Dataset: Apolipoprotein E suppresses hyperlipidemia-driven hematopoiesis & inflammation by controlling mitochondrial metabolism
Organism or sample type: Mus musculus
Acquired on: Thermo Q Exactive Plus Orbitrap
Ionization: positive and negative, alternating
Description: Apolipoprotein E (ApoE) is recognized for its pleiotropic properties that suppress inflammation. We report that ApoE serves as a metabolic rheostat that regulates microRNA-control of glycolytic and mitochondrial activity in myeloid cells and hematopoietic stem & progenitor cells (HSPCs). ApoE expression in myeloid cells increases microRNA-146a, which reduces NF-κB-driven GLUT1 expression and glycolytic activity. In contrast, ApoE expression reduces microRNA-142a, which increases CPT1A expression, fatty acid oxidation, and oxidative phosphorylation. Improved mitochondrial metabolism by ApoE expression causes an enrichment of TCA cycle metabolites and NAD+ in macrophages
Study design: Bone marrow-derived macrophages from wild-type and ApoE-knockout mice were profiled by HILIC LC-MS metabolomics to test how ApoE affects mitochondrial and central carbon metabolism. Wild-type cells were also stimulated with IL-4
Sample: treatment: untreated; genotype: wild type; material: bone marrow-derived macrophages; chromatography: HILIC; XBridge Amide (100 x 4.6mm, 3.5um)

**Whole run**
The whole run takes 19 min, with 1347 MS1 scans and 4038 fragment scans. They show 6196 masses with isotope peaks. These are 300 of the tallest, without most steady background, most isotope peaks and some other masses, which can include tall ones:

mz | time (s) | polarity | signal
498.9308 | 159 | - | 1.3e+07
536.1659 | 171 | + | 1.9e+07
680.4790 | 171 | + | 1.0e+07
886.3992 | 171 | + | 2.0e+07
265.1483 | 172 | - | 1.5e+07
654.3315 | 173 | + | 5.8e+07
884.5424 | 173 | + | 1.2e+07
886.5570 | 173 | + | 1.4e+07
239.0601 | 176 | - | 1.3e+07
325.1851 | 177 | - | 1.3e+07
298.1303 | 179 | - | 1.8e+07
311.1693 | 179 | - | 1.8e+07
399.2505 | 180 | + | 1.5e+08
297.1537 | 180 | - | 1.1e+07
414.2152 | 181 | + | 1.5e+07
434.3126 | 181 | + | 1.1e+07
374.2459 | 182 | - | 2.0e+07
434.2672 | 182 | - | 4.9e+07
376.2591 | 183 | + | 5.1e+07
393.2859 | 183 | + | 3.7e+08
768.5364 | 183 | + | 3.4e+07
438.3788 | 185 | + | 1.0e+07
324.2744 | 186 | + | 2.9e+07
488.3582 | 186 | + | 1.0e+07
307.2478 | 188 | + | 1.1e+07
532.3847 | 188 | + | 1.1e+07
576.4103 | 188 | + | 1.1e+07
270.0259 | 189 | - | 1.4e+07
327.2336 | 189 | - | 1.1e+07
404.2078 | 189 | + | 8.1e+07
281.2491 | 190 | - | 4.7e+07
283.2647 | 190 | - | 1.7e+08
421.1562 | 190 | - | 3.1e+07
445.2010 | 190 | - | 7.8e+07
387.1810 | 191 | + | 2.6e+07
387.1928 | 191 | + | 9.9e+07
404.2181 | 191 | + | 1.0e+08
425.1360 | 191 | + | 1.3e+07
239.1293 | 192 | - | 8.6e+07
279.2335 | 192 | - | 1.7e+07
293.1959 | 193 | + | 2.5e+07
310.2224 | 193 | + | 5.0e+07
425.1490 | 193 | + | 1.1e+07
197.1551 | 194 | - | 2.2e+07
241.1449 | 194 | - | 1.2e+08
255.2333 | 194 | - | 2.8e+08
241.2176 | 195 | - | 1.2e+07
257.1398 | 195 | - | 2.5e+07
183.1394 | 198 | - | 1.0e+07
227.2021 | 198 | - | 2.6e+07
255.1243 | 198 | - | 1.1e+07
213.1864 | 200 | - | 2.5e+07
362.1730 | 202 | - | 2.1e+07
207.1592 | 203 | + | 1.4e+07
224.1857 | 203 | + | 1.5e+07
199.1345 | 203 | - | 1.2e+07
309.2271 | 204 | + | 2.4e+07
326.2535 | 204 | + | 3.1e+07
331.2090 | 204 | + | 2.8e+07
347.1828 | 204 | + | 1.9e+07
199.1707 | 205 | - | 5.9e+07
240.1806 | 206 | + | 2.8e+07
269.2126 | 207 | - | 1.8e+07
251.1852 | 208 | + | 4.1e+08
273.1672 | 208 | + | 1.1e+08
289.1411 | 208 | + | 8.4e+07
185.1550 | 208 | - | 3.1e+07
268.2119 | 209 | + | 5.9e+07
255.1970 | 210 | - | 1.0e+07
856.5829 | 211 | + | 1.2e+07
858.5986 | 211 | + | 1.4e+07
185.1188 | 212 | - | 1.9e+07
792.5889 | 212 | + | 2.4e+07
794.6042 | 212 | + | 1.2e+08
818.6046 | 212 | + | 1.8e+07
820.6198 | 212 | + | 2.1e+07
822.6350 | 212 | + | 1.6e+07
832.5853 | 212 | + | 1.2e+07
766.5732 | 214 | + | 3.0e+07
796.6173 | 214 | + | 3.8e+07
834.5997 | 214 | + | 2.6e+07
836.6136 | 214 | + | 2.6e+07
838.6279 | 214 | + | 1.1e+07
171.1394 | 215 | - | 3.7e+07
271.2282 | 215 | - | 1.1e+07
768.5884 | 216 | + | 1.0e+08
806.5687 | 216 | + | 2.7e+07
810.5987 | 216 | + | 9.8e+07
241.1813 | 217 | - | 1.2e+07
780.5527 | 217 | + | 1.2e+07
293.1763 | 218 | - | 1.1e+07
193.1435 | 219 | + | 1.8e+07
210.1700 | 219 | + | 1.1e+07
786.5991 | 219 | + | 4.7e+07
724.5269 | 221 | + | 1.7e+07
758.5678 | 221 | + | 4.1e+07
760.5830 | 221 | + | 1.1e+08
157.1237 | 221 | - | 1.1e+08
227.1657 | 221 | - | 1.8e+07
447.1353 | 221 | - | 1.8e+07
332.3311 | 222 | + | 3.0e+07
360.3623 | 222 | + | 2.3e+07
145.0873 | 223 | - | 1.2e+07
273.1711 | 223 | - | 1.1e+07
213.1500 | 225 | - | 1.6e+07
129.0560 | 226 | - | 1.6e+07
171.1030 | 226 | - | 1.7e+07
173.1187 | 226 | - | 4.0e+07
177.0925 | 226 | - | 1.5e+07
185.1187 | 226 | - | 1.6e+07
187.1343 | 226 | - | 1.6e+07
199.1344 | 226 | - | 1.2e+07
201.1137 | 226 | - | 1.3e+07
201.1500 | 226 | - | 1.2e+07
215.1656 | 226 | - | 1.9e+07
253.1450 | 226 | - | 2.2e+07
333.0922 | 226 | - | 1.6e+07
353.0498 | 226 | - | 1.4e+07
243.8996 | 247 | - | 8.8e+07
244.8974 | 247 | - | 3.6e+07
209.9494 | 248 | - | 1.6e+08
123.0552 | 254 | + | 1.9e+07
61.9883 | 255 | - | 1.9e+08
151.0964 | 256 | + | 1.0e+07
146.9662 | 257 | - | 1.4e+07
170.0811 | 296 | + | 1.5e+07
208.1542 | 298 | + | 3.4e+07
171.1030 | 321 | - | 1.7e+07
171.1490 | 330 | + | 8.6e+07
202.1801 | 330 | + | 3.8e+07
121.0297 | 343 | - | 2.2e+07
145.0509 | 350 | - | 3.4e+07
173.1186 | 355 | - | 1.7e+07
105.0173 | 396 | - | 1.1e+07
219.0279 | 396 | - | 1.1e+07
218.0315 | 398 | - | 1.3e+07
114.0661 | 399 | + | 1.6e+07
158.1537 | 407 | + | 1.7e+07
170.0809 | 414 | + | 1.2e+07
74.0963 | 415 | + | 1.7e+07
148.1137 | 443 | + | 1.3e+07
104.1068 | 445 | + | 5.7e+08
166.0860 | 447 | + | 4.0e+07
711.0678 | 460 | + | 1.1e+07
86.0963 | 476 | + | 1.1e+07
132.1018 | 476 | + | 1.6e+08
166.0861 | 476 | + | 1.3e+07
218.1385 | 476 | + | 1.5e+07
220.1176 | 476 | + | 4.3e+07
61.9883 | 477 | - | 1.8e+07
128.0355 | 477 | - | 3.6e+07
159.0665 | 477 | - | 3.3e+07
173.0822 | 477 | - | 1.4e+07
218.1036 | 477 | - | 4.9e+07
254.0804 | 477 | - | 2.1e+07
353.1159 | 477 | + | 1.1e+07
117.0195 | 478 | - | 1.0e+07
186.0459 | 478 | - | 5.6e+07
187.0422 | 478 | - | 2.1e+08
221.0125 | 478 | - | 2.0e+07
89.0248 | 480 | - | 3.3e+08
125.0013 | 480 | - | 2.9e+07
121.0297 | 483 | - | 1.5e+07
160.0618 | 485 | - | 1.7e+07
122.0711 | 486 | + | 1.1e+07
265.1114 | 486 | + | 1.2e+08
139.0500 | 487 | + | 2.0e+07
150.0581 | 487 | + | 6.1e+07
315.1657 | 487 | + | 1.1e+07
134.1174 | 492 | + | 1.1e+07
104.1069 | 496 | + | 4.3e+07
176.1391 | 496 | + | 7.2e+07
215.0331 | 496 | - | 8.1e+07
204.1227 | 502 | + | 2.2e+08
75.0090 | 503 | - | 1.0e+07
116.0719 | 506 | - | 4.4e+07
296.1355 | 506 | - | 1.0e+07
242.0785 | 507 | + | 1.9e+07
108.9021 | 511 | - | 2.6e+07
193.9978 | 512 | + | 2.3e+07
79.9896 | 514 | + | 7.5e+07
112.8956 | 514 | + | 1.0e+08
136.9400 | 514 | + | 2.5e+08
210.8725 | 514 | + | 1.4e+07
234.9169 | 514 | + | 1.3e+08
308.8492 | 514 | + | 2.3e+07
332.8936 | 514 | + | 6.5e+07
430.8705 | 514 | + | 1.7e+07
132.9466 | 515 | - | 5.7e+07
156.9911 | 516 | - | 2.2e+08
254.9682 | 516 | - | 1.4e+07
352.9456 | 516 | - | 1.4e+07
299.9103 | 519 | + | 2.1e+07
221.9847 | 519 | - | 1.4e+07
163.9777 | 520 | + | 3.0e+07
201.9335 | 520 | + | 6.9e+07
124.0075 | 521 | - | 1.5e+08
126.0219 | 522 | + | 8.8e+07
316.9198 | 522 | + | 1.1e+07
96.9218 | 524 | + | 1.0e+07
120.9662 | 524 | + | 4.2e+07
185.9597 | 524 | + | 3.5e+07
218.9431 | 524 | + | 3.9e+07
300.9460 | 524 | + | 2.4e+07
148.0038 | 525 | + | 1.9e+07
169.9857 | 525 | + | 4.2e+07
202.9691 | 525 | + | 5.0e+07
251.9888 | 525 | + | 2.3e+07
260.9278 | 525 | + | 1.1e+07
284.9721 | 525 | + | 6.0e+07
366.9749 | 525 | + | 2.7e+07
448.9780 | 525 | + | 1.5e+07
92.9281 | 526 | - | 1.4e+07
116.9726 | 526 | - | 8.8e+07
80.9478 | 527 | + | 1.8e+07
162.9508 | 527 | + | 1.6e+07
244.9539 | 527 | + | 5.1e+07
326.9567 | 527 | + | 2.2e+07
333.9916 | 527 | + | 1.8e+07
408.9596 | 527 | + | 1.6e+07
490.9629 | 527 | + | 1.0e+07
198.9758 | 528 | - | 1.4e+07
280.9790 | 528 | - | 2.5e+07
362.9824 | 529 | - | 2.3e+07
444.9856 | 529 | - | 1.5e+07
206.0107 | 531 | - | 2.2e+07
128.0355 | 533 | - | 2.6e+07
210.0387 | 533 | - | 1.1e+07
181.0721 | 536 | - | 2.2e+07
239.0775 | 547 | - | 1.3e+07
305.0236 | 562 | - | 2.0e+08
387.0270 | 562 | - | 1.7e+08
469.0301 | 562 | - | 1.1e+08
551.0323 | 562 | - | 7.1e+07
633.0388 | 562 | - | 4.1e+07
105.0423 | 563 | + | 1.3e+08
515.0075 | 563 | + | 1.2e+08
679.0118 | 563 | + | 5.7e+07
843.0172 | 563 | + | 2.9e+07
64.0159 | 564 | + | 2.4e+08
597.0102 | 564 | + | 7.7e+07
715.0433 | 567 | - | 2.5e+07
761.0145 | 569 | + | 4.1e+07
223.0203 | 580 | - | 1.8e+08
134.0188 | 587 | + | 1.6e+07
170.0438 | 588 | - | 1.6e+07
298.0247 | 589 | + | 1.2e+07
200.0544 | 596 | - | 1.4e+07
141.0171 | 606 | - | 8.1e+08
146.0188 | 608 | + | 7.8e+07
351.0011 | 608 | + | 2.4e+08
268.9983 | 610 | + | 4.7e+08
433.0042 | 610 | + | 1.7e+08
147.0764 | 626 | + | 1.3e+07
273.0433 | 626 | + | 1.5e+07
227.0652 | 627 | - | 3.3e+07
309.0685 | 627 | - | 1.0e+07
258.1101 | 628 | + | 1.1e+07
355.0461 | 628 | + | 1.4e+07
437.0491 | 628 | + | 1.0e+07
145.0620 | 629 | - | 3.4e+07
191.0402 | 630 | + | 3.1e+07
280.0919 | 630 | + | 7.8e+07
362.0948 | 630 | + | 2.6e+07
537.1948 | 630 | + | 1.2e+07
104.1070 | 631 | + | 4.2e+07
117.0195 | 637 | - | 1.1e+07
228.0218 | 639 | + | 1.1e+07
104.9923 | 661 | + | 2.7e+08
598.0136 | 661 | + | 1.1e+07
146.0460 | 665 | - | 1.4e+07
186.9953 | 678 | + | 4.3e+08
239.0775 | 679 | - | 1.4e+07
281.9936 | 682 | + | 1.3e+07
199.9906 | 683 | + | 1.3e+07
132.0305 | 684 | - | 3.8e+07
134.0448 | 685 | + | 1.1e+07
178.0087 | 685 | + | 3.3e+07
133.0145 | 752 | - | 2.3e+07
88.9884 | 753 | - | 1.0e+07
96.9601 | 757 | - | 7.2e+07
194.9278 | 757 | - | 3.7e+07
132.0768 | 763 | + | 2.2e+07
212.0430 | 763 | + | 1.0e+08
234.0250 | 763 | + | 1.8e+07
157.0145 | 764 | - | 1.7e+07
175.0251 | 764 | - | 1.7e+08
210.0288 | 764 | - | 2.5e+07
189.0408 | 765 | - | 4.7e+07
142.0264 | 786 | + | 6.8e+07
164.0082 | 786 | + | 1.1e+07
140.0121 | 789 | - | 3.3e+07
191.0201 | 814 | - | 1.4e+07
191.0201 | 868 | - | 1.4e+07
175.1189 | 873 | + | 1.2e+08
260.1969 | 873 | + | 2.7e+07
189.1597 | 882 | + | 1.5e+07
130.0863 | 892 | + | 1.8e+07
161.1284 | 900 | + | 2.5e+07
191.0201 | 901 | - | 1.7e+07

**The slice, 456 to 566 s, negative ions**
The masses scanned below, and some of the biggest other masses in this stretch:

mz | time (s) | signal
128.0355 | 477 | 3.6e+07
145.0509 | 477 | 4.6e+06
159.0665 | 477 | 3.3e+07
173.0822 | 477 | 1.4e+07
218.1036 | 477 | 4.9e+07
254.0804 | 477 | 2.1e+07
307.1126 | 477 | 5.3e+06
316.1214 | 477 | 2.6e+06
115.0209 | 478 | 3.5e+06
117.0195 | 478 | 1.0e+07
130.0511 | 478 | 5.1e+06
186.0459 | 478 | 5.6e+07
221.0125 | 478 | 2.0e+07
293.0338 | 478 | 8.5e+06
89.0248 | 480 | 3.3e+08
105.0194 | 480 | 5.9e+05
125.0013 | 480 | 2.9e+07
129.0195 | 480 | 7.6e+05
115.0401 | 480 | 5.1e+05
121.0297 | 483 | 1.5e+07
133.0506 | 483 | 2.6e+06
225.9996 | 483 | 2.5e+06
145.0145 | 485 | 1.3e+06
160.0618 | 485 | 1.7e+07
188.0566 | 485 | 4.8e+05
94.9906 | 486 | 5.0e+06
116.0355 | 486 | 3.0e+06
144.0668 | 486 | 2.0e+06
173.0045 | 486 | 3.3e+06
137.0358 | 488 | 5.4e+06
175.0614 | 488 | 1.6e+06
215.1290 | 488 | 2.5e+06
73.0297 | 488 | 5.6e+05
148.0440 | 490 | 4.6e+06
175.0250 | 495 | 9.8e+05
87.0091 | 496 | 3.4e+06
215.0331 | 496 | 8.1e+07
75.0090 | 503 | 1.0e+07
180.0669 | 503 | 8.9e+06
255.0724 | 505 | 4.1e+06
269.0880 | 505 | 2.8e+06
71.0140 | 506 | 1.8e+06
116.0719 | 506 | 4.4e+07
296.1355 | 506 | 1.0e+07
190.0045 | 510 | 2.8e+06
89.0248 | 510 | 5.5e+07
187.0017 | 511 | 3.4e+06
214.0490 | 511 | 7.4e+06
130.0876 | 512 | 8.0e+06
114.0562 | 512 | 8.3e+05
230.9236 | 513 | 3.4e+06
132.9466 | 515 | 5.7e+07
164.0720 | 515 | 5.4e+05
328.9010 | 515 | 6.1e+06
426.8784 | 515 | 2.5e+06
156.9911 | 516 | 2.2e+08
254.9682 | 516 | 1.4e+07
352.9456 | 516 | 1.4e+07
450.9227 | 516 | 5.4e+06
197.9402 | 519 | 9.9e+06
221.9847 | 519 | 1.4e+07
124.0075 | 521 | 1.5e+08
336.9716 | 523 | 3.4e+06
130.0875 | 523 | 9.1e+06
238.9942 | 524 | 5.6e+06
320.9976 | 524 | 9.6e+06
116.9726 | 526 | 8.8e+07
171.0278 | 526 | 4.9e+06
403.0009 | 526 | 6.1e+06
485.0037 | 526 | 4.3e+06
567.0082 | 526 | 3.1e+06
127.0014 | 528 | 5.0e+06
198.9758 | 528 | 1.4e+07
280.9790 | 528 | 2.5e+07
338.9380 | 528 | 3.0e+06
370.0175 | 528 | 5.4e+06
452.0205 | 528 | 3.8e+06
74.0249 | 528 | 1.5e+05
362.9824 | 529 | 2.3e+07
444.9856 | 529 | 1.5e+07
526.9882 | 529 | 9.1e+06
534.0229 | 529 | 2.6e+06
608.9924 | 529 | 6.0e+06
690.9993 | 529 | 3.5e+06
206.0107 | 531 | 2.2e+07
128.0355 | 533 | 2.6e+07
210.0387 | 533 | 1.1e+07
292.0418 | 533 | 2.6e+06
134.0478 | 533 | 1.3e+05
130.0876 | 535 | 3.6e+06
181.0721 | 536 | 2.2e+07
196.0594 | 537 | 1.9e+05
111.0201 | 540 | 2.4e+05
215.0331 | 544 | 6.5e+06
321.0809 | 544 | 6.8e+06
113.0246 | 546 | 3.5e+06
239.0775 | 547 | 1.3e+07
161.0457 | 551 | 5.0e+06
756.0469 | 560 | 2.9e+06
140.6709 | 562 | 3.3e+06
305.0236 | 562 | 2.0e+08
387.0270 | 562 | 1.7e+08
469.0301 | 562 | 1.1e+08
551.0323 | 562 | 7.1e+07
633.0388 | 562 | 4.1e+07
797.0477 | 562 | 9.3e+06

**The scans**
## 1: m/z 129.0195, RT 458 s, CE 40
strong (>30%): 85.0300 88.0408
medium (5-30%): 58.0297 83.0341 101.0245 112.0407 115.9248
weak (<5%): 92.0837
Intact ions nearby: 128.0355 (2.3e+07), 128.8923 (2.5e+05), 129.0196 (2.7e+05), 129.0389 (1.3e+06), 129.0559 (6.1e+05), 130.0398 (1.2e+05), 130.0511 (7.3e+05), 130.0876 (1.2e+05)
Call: Ion formula C5H5O4-; adduct and structure open. Possibly formed in the source. (p = 1.00) The spectrum may be mixed.
Fragment ions:
- 85.0300 C4H5O2- (loss of CO2)
- 101.0245 C4H5O3- (loss of CO)

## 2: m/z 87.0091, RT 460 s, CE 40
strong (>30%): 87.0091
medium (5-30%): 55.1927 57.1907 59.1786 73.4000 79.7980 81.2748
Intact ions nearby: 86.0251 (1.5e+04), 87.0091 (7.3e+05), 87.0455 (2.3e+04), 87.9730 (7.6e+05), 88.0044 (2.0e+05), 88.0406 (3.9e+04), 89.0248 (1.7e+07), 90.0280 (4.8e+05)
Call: Tentative composition C3H3O3-. A better scan would help confirm this.

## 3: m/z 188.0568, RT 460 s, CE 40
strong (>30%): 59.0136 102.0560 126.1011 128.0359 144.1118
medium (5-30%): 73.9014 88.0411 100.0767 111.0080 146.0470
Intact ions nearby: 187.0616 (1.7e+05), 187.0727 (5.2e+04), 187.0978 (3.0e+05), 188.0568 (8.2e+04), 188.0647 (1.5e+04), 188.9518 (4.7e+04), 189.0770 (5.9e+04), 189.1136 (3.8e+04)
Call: Ion formula C7H10NO5-; adduct and structure open. (p = 0.99). Class: Carboxylic acids and derivatives.
Fragment ions:
- 59.0136 C2H3O2-
- 88.0411 C3H6NO2-
- 100.0767 C5H10NO- (loss of C2O4)
- 102.0560 C4H8NO2- (loss of C3H2O3)
- 111.0080 C5H3O3- (loss of C2H7NO2)
- 128.0359 C5H6NO3- (loss of C2H4O2)
- 146.0470 C5H8NO4- (loss of C2H2O)

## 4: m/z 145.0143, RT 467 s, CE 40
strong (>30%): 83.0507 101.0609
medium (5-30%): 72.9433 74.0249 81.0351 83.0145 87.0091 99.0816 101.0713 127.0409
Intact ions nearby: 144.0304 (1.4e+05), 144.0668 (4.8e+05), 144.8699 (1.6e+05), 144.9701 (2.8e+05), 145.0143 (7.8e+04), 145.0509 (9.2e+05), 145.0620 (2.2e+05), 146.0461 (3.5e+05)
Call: Ion formula C5H5O5-; adduct and structure open. Some main peaks are unassigned, so the spectrum may be mixed. The spectrum may be mixed.

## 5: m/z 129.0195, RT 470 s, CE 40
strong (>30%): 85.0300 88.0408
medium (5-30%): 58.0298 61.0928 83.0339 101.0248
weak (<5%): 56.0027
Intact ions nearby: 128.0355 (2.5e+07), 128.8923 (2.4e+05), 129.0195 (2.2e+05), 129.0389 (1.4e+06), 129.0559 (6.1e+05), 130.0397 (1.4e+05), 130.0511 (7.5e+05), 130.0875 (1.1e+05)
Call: Likely formula C5H6O4 ([M-H]-, ion C5H5O4-). (p = 0.92) The spectrum may be mixed.
Fragment ions:
- 85.0300 C4H5O2- (loss of CO2)
- 101.0248 C4H5O3- (loss of CO)

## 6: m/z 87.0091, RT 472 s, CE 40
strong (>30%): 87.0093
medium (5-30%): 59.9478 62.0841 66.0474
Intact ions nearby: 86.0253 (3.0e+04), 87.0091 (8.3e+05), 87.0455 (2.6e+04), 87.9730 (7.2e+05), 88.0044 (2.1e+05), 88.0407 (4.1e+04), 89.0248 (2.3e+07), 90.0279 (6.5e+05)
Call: Tentative composition C3H3O3-.

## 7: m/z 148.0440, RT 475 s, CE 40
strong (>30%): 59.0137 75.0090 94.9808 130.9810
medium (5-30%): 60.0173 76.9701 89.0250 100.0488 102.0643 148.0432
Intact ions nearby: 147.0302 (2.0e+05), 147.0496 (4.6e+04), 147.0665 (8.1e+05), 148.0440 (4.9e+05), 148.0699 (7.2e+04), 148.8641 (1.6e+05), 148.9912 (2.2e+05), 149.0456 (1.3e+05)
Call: Small ions: 59.0137 C2H3O2-. No confident formula. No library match.

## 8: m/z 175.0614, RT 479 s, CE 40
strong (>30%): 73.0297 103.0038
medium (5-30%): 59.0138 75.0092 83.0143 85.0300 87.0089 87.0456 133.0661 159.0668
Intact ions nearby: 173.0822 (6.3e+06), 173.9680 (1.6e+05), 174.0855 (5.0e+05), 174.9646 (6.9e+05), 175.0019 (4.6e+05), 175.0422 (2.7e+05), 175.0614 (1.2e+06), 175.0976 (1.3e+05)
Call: Ion formula C7H11O5-; adduct and structure open. (p = 0.98).
Fragment ions:
- 59.0138 C2H3O2-
- 73.0297 C3H5O2-
- 75.0092 C2H3O3-
- 83.0143 C4H3O2- (loss of C3H8O3)
- 85.0300 C4H5O2- (loss of C3H6O3)
- 87.0089 C3H3O3- (loss of C4H8O2)
- 87.0456 C4H7O2- (loss of C3H4O3)
- 103.0038 C3H3O4- (loss of C4H8O)

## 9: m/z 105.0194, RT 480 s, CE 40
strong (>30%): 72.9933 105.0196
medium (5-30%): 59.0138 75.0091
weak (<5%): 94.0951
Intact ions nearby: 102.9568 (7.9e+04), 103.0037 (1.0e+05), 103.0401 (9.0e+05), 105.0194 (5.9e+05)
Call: Ion formula C3H5O4-; adduct and structure open. (p = 1.00).
Fragment ions:
- 59.0138 C2H3O2- (loss of CH2O2)
- 72.9933 C2HO3- (loss of CH4O)
- 75.0091 C2H3O3- (loss of CH2O)
- 105.0196 C3H5O4- (precursor)

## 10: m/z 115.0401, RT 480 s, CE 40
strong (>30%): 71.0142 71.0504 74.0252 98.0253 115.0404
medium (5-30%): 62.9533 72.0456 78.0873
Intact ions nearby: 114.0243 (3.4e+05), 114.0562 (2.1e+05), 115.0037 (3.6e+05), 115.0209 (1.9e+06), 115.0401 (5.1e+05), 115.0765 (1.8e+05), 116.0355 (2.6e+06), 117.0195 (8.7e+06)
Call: Likely formula C5H8O3 ([M-H]-, ion C5H7O3-). The spectrum may be mixed.

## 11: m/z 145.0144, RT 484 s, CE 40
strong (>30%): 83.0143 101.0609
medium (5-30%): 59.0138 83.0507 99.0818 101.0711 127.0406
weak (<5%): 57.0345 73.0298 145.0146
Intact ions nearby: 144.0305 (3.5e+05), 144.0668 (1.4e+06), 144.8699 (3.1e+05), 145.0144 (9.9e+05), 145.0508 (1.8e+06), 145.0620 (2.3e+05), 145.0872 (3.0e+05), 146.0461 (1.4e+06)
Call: Ion formula C5H5O5-; adduct and structure open. (p = 1.00).
Fragment ions:
- 57.0345 C3H5O- (loss of C2O4)
- 59.0138 C2H3O2- (loss of C3H2O3)
- 73.0298 C3H5O2- (loss of C2O3)
- 83.0143 C4H3O2- (loss of CH2O3)
- 145.0146 C5H5O5- (precursor)

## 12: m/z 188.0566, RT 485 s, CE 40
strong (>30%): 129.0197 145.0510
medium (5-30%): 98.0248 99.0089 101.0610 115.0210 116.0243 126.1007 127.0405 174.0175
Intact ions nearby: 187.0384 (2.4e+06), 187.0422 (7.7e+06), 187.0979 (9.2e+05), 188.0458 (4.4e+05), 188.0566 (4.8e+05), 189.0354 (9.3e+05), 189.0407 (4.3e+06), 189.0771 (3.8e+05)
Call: Ion formula C7H10NO5-; adduct and structure open. (p = 1.00).
Fragment ions:
- 98.0248 C4H4NO2- (loss of C3H6O3)
- 99.0089 C4H3O3- (loss of C3H7NO2)
- 101.0610 C5H9O2- (loss of C2HNO3)
- 127.0405 C6H7O3- (loss of CH3NO2)
- 129.0197 C5H5O4- (loss of C2H5NO)
- 145.0510 C6H9O4- (loss of HNCO)

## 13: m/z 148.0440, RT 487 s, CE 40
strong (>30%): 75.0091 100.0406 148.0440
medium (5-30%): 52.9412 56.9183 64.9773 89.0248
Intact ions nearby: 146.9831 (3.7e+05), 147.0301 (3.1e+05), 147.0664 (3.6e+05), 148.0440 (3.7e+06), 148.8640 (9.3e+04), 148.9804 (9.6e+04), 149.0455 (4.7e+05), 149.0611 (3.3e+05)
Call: Ion formula C5H10NO2S-; adduct and structure open. Some main peaks are unassigned, so the spectrum may be mixed.

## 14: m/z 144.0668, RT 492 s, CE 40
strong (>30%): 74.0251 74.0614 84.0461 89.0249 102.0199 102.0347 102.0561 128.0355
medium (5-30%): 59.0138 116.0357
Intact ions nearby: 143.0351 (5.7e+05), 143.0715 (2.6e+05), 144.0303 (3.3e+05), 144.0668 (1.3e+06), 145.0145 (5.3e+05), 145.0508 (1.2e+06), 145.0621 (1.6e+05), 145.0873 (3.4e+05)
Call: Ion formula C6H10NO3-; adduct and structure open. (p = 0.98). Class: Carboxylic acids and derivatives.
Fragment ions:
- 59.0138 C2H3O2- (loss of C4H7NO)
- 74.0251 C2H4NO2- (loss of C4H6O)
- 74.0614 C3H8NO- (loss of C3H2O2)
- 84.0461 C4H6NO- (loss of C2H4O2)
- 89.0249 C3H5O3- (loss of C3H5N)
- 102.0199 C3H4NO3- (loss of C3H6)
- 102.0561 C4H8NO2- (loss of C2H2O)
- 116.0357 C4H6NO3- (loss of C2H4)
- 128.0355 C5H6NO3- (loss of CH4)

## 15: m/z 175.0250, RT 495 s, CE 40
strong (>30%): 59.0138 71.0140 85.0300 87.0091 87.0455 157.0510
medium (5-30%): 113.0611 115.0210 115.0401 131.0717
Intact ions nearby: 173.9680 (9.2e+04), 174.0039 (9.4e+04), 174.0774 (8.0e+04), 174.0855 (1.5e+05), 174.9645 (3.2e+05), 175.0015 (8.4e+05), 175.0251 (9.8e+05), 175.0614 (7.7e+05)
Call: Ion formula C6H7O6-; adduct and structure open. (p = 0.98).
Fragment ions:
- 59.0138 C2H3O2-
- 71.0140 C3H3O2-
- 85.0300 C4H5O2- (loss of C2H2O4)
- 87.0091 C3H3O3- (loss of C3H4O3)
- 87.0455 C4H7O2- (loss of C2O4)

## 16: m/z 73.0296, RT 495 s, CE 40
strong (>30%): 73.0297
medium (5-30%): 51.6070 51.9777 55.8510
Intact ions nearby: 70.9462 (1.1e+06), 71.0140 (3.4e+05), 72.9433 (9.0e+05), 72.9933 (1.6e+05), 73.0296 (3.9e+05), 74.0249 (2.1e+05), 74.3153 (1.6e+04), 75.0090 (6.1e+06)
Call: Tentative composition C3H5O2-. Possibly formed in the source. The spectrum may be mixed.

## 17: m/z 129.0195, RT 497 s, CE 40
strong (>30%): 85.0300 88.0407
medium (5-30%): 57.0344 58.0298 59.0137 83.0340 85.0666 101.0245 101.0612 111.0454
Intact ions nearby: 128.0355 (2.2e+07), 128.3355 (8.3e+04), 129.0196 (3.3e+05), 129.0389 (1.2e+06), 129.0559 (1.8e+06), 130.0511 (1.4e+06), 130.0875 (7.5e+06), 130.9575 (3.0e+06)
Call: Likely formula C5H6O4 ([M-H]-, ion C5H5O4-). The spectrum may be mixed.

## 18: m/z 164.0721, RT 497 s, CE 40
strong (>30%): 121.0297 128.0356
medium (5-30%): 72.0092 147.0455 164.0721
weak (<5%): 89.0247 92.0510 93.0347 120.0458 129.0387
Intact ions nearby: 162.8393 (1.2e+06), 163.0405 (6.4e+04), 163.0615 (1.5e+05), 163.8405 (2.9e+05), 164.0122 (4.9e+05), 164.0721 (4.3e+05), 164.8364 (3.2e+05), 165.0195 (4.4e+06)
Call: Phenylalanine, NC(Cc1ccccc1)C(=O)O; C9H11NO2, [M-H]-. No standard was run. (p = 0.92). Class: Carboxylic acids and derivatives.
Fragment ions:
- 72.0092 C2H2NO2- (loss of C7H8)
- 121.0297 C7H5O2- (loss of C2H5N)
- 147.0455 C9H7O2- (loss of NH3)
- 164.0721 C9H10NO2- (precursor)
Structure candidates for C9H11NO2 [M-H]-, most likely first:
- Phenylalanine, NC(Cc1ccccc1)C(=O)O (0.92)
- not listed (0.08)

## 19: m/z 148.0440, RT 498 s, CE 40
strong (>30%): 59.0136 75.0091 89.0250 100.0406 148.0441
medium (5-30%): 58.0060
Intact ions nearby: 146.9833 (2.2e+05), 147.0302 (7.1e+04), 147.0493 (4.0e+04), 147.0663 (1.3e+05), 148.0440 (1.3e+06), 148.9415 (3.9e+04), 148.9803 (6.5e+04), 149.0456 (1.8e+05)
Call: Ion formula C5H10NO2S-; adduct and structure open.

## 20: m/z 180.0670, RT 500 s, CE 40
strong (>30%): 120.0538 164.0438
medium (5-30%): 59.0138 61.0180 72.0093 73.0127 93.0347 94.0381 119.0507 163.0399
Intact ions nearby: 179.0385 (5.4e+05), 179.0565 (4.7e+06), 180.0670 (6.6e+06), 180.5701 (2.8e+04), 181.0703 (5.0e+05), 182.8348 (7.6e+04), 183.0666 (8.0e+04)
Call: Ion formula C9H10NO3-; adduct and structure open. Some main peaks are unassigned, so the spectrum may be mixed.

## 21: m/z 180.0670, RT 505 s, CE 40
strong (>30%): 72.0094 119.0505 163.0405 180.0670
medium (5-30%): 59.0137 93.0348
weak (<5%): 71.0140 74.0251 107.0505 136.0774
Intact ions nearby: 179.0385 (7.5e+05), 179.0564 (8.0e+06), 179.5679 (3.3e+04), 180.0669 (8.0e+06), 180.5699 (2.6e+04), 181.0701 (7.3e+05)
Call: Putatively Tyrosine (C9H11NO3, [M-H]-): NC(Cc1ccc(O)cc1)C(=O)O. Belongs to Carboxylic acids and derivatives.
Fragment ions:
- 59.0137 C2H3O2- acetate or sugar cross-ring ion
- 72.0094 C2H2NO2-
- 74.0251 C2H4NO2- glycinate
- 93.0348 C6H5O- from *c1ccc(O)cc1
- 107.0505 C7H7O- from *Cc1ccc(O)cc1
- 119.0505 C8H7O- (loss of CH3NO2)
- 136.0774 C8H10NO- (loss of CO2)
- 163.0405 C9H7O3- (loss of NH3)
- 180.0670 C9H10NO3- (precursor)

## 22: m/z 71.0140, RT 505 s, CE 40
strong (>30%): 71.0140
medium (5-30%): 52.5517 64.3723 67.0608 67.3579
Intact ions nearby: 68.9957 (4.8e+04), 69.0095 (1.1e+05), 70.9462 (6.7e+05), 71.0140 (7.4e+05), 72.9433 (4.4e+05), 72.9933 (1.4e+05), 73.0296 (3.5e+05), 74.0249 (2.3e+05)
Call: Ion formula C3H3O2-; adduct and structure open. Possibly formed in the source.

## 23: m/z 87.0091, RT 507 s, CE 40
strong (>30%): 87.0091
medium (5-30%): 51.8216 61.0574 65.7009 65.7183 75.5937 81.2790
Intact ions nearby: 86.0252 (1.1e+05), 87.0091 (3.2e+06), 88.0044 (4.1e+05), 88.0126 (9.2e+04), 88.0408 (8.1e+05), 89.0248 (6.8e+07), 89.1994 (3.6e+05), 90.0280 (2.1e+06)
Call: Tentative composition C3H3O3-. A better scan would help confirm this.

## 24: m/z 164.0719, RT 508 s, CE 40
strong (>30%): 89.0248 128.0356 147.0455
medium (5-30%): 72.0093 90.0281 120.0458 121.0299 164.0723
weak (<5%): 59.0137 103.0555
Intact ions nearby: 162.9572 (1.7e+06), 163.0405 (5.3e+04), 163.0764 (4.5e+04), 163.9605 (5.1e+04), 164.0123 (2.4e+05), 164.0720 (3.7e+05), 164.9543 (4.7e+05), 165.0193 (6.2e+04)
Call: Phenylalanine, NC(Cc1ccccc1)C(=O)O; C9H11NO2, [M-H]-. No standard was run. Some main peaks are unassigned, so the spectrum may be mixed.

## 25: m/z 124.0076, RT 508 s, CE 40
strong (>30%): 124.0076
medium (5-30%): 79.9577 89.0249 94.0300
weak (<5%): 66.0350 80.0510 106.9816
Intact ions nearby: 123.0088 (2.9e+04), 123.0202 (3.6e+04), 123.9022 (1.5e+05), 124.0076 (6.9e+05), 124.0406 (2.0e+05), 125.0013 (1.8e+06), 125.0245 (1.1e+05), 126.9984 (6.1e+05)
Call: Taurine, NCCS(=O)(=O)O; C2H7NO3S, [M-H]-. No standard was run. (p = 0.97). Class: Organic sulfonic acids and derivatives.
Structure candidates for C2H7NO3S [M-H]-, most likely first:
- Taurine, NCCS(=O)(=O)O (0.97)
- not listed (0.03)

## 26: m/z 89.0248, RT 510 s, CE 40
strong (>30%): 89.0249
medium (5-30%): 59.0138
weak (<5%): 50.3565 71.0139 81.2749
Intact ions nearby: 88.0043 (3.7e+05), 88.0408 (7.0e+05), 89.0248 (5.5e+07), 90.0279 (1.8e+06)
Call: Likely formula C3H6O3 ([M-H]-, ion C3H5O3-). (p = 0.99). Class: Organooxygen compounds.
Fragment ions:
- 59.0138 C2H3O2- (loss of CH2O)
- 71.0139 C3H3O2- (loss of H2O)
- 89.0249 C3H5O3- (precursor)
Structure candidates for C3H6O3 [M-H]-, most likely first:
- Glyceraldehyde, O=CC(O)CO (0.28)
- 3-hydroxypropionic acid, O=C(O)CCO (0.16)
- Lactic acid, CC(O)C(=O)O (0.05)
- not listed (0.51)

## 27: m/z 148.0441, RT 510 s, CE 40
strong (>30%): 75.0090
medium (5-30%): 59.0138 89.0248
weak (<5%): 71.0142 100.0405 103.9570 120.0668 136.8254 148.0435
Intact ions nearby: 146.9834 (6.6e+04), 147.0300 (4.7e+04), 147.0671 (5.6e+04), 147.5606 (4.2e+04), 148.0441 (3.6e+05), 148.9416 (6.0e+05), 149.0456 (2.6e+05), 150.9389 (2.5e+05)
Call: Small ions: 59.0138 C2H3O2-. No confident formula. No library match.

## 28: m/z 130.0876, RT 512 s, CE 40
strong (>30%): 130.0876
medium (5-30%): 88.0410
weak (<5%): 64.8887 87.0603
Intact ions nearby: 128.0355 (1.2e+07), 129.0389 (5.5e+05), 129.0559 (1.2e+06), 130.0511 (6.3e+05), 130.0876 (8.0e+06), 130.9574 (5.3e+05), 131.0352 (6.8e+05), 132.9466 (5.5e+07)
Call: Likely formula C6H13NO2 ([M-H]-, ion C6H12NO2-). (p = 0.88).
Fragment ions:
- 88.0410 C3H6NO2- (loss of C3H6)
- 130.0876 C6H12NO2- (precursor)

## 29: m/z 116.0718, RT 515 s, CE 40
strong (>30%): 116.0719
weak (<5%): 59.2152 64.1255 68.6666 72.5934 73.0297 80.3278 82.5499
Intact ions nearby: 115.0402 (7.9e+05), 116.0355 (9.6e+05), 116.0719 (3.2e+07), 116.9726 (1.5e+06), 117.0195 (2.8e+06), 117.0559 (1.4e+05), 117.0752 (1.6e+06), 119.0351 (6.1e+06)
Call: Ion formula C5H10NO2-; adduct and structure open. A better scan would help confirm this.

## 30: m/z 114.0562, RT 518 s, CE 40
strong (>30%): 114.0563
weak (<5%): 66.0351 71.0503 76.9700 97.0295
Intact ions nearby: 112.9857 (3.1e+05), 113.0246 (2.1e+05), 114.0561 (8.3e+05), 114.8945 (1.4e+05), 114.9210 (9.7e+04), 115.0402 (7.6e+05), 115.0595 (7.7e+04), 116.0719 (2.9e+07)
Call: Likely formula C5H9NO2 ([M-H]-, ion C5H8NO2-). (p = 0.88).
Fragment ions:
- 66.0351 C4H4N- (loss of CH4O2)
- 71.0503 C4H7O- (loss of HNCO)
- 97.0295 C5H5O2- (loss of NH3)
- 114.0563 C5H8NO2- (precursor)
Structure candidates for C5H9NO2 [M-H]-, most likely first:
- Allylglycine, C=CCC(N)C(=O)O (0.05)
- 4,4-dimethyl-1,2-oxazolidin-3-one, CC1(C)CONC1=O (0.03)
- [(1S,2S)-2-methylcyclopropyl] carbamate, CC1CC1OC(N)=O (0.03)
- not listed (0.89)

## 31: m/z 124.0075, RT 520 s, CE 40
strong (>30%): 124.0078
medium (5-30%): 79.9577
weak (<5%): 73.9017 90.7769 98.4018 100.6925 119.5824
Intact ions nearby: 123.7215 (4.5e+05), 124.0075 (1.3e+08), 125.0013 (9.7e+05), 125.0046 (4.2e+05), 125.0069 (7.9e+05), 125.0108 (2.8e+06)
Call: Likely formula C2H7NO3S ([M-H]-, ion C2H6NO3S-). (p = 0.97).
Structure candidates for C2H7NO3S [M-H]-, most likely first:
- Taurine, NCCS(=O)(=O)O (0.30)
- not listed (0.70)

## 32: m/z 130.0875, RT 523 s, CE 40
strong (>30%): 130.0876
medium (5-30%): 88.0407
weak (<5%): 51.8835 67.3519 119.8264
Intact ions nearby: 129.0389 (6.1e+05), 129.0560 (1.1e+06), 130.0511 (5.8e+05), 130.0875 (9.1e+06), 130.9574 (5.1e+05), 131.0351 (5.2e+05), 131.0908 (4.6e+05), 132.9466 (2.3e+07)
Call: Likely formula C6H13NO2 ([M-H]-, ion C6H12NO2-). A better scan would help confirm this. (p = 0.82).
Fragment ions:
- 88.0407 C3H6NO2- (loss of C3H6)
- 130.0876 C6H12NO2- (precursor)

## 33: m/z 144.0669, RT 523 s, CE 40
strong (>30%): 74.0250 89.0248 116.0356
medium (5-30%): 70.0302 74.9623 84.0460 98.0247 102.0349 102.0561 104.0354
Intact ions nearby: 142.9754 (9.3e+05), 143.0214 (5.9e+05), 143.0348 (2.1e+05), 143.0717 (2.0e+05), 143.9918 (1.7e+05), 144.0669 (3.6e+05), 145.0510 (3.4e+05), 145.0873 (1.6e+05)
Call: Ion formula C6H10NO3-; adduct and structure open. (p = 1.00). Class: Carboxylic acids and derivatives.
Fragment ions:
- 70.0302 C3H4NO- (loss of C3H6O2)
- 74.0250 C2H4NO2- (loss of C4H6O)
- 84.0460 C4H6NO- (loss of C2H4O2)
- 89.0248 C3H5O3- (loss of C3H5N)
- 98.0247 C4H4NO2- (loss of C2H6O)
- 102.0561 C4H8NO2- (loss of C2H2O)
- 104.0354 C3H6NO3- (loss of C3H4)
- 116.0356 C4H6NO3- (loss of C2H4)

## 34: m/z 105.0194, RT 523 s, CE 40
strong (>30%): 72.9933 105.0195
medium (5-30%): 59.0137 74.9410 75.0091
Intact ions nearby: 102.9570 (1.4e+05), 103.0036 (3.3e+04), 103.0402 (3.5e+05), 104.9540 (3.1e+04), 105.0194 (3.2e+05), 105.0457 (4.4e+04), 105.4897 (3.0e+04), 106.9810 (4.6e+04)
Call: Ion formula C3H5O4-; adduct and structure open. (p = 1.00).
Fragment ions:
- 59.0137 C2H3O2- (loss of CH2O2)
- 72.9933 C2HO3- (loss of CH4O)
- 75.0091 C2H3O3- (loss of CH2O)
- 105.0195 C3H5O4- (precursor)

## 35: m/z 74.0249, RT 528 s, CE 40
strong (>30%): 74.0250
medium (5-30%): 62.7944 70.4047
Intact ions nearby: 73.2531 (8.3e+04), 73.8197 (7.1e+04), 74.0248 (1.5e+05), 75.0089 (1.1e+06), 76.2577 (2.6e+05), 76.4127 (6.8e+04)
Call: Ion formula C2H4NO2-; adduct and structure open. Possibly formed in the source.

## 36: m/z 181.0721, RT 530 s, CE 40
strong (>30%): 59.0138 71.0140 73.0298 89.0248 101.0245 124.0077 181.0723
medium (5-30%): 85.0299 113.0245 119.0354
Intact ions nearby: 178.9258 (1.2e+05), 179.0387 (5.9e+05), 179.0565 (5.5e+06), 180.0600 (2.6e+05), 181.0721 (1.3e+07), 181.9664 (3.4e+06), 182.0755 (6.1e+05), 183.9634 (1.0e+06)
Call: Formula C6H14O6, ion [M-H]-. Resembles Mannitol (OCC(O)C(O)C(O)C(O)CO) but not peak for peak; possibly an isomer. Belongs to Organooxygen compounds.
Fragment ions:
- 59.0138 C2H3O2-
- 71.0140 C3H3O2-
- 73.0298 C3H5O2-
- 85.0299 C4H5O2-
- 89.0248 C3H5O3- (loss of C3H8O3)
- 101.0245 C4H5O3-
- 113.0245 C5H5O3-
- 119.0354 C4H7O4- (loss of C2H6O2)
- 181.0723 C6H13O6- (precursor)

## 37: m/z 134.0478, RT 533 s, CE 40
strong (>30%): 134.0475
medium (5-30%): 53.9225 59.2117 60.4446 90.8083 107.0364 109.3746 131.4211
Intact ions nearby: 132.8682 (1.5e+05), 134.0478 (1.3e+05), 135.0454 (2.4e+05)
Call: Ion formula C5H4N5-; adduct and structure open.

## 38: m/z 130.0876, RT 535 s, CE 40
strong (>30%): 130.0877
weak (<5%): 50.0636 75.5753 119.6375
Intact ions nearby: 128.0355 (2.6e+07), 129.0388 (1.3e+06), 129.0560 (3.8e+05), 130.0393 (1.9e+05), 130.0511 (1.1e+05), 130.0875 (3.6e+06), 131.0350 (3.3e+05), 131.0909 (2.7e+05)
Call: Ion formula C6H12NO2-; adduct and structure open. A better scan would help confirm this.

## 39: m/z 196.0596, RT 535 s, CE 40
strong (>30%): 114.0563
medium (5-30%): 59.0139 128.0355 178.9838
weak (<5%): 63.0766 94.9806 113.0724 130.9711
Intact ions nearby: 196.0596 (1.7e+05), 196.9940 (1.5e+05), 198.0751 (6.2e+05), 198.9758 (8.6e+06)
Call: Small ions: 128.0355 C5H6NO3-, 114.0563 C5H8NO2-, 59.0139 C2H3O2-. No confident formula. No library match.

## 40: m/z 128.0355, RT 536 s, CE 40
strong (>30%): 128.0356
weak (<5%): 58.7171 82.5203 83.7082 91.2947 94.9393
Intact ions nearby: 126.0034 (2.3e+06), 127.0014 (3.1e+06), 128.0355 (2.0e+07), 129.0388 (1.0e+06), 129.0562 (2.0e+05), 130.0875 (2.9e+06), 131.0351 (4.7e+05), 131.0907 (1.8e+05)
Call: Ion formula C5H6NO3-; adduct and structure open. A better scan would help confirm this.

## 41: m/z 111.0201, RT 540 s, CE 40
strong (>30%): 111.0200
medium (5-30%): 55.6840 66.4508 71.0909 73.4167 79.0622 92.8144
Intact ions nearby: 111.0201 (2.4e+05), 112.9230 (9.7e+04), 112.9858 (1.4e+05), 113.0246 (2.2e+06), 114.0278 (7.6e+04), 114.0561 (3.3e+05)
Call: Ion formula C4H3N2O2-; adduct and structure open. A better scan would help confirm this.

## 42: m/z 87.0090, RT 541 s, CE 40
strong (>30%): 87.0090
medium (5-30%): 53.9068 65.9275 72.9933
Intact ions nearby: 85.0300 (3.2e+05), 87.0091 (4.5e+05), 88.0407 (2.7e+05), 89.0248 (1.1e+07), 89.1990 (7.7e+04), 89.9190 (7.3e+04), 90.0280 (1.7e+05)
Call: Ion formula C3H3O3-; adduct and structure open.

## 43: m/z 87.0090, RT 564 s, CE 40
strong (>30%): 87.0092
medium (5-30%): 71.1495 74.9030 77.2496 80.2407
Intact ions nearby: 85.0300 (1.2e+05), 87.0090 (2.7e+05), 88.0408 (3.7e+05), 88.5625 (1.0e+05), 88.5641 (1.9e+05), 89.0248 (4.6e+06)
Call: Tentative composition C3H3O3-. Possibly formed in the source.

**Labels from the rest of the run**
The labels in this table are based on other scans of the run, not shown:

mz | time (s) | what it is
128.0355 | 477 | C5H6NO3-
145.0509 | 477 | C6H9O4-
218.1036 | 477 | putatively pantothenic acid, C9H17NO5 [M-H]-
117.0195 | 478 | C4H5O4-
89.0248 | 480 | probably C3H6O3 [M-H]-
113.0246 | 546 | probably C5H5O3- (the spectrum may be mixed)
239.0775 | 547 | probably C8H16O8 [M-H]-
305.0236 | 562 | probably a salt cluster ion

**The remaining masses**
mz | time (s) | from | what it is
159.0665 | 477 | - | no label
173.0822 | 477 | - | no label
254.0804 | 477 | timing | probably [M+Cl]- of the molecule that gives 218.1036 (putatively pantothenic acid)
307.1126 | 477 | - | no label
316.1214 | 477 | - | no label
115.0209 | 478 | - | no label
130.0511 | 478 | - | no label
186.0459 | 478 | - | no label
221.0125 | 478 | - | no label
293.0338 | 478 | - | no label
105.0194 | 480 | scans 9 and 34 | C3H5O4-
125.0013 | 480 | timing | probably [M+Cl]- of the molecule that gives 89.0248 (C3H6O3)
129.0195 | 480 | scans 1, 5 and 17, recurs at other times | probably C5H6O4 [M-H]- (the spectrum may be mixed) (perhaps background, or a peak's tail)
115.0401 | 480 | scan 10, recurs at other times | probably C5H8O3 [M-H]- (the spectrum may be mixed) (perhaps background, or a peak's tail)
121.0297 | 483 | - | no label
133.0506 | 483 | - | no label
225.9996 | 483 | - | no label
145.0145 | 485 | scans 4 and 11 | probably C5H5O5- (the spectrum may be mixed)
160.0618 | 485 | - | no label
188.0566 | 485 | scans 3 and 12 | C7H10NO5-
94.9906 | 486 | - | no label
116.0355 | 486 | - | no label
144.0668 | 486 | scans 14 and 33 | C6H10NO3-
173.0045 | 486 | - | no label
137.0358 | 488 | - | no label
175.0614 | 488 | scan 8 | C7H11O5-
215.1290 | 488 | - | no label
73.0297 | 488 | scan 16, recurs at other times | tentatively C3H5O2- (the spectrum may be mixed) (perhaps background, or a peak's tail)
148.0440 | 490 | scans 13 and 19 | probably C5H10NO2S- (the spectrum may be mixed)
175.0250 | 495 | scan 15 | C6H7O6-
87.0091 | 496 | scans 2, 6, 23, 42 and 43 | tentatively C3H3O3-
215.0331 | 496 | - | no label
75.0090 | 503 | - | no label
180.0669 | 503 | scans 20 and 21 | putatively Tyrosine, C9H11NO3 [M-H]-
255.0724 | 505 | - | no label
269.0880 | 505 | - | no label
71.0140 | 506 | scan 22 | probably C3H3O2-
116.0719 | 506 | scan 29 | probably C5H10NO2-
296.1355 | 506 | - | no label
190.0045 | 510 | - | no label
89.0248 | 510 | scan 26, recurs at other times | probably C3H6O3 [M-H]- (perhaps background, or a peak's tail)
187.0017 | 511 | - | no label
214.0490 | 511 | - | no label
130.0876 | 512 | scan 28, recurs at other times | probably C6H13NO2 [M-H]- (perhaps background, or a peak's tail)
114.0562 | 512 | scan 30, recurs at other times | probably C5H9NO2 [M-H]- (perhaps background, or a peak's tail)
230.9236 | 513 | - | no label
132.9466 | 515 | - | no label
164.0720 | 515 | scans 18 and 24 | Phenylalanine, C9H11NO2 [M-H]-
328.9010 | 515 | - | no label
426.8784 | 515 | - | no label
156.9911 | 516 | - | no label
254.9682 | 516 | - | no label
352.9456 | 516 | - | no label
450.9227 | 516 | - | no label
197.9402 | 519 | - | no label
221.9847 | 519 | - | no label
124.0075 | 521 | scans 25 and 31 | Taurine, C2H7NO3S [M-H]-
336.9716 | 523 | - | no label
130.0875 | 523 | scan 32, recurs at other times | probably C6H13NO2 [M-H]- (perhaps background, or a peak's tail)
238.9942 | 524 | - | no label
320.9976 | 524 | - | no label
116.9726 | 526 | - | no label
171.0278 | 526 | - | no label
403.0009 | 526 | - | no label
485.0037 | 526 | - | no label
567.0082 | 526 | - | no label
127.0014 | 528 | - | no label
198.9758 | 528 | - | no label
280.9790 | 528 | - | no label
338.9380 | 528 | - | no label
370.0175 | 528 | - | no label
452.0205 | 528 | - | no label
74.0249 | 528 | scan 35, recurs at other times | probably C2H4NO2- (perhaps background, or a peak's tail)
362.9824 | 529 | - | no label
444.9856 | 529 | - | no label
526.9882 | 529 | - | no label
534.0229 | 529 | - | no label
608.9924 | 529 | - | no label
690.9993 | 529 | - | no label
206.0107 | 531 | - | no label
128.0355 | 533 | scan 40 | probably C5H6NO3-
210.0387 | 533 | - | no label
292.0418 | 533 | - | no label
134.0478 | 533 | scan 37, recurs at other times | probably C5H4N5- (perhaps background, or a peak's tail)
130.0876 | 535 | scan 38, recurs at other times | probably C6H12NO2- (perhaps background, or a peak's tail)
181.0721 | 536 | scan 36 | tentatively Mannitol or an isomer, C6H14O6 [M-H]-
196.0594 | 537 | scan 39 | no label
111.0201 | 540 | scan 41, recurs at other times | probably C4H3N2O2- (perhaps background, or a peak's tail)
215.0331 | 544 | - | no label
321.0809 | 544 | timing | probably [M-H+CH3COONa]- of the molecule that gives 239.0775 (C8H16O8)
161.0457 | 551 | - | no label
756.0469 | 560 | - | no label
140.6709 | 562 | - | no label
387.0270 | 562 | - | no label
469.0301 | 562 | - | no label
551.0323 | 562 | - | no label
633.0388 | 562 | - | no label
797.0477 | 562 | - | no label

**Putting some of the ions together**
- At 477 s, 2 masses probably come from one molecule, putatively pantothenic acid (C9H17NO5): 218.1036 [M-H]- and 254.0804 [M+Cl]-.
- At 480 s, 2 masses probably come from one molecule, C3H6O3: 89.0248 [M-H]- and 125.0013 [M+Cl]-.
- At 547 s, 2 masses probably come from one molecule, C8H16O8: 239.0775 [M-H]- and 321.0809 [M-H+CH3COONa]-.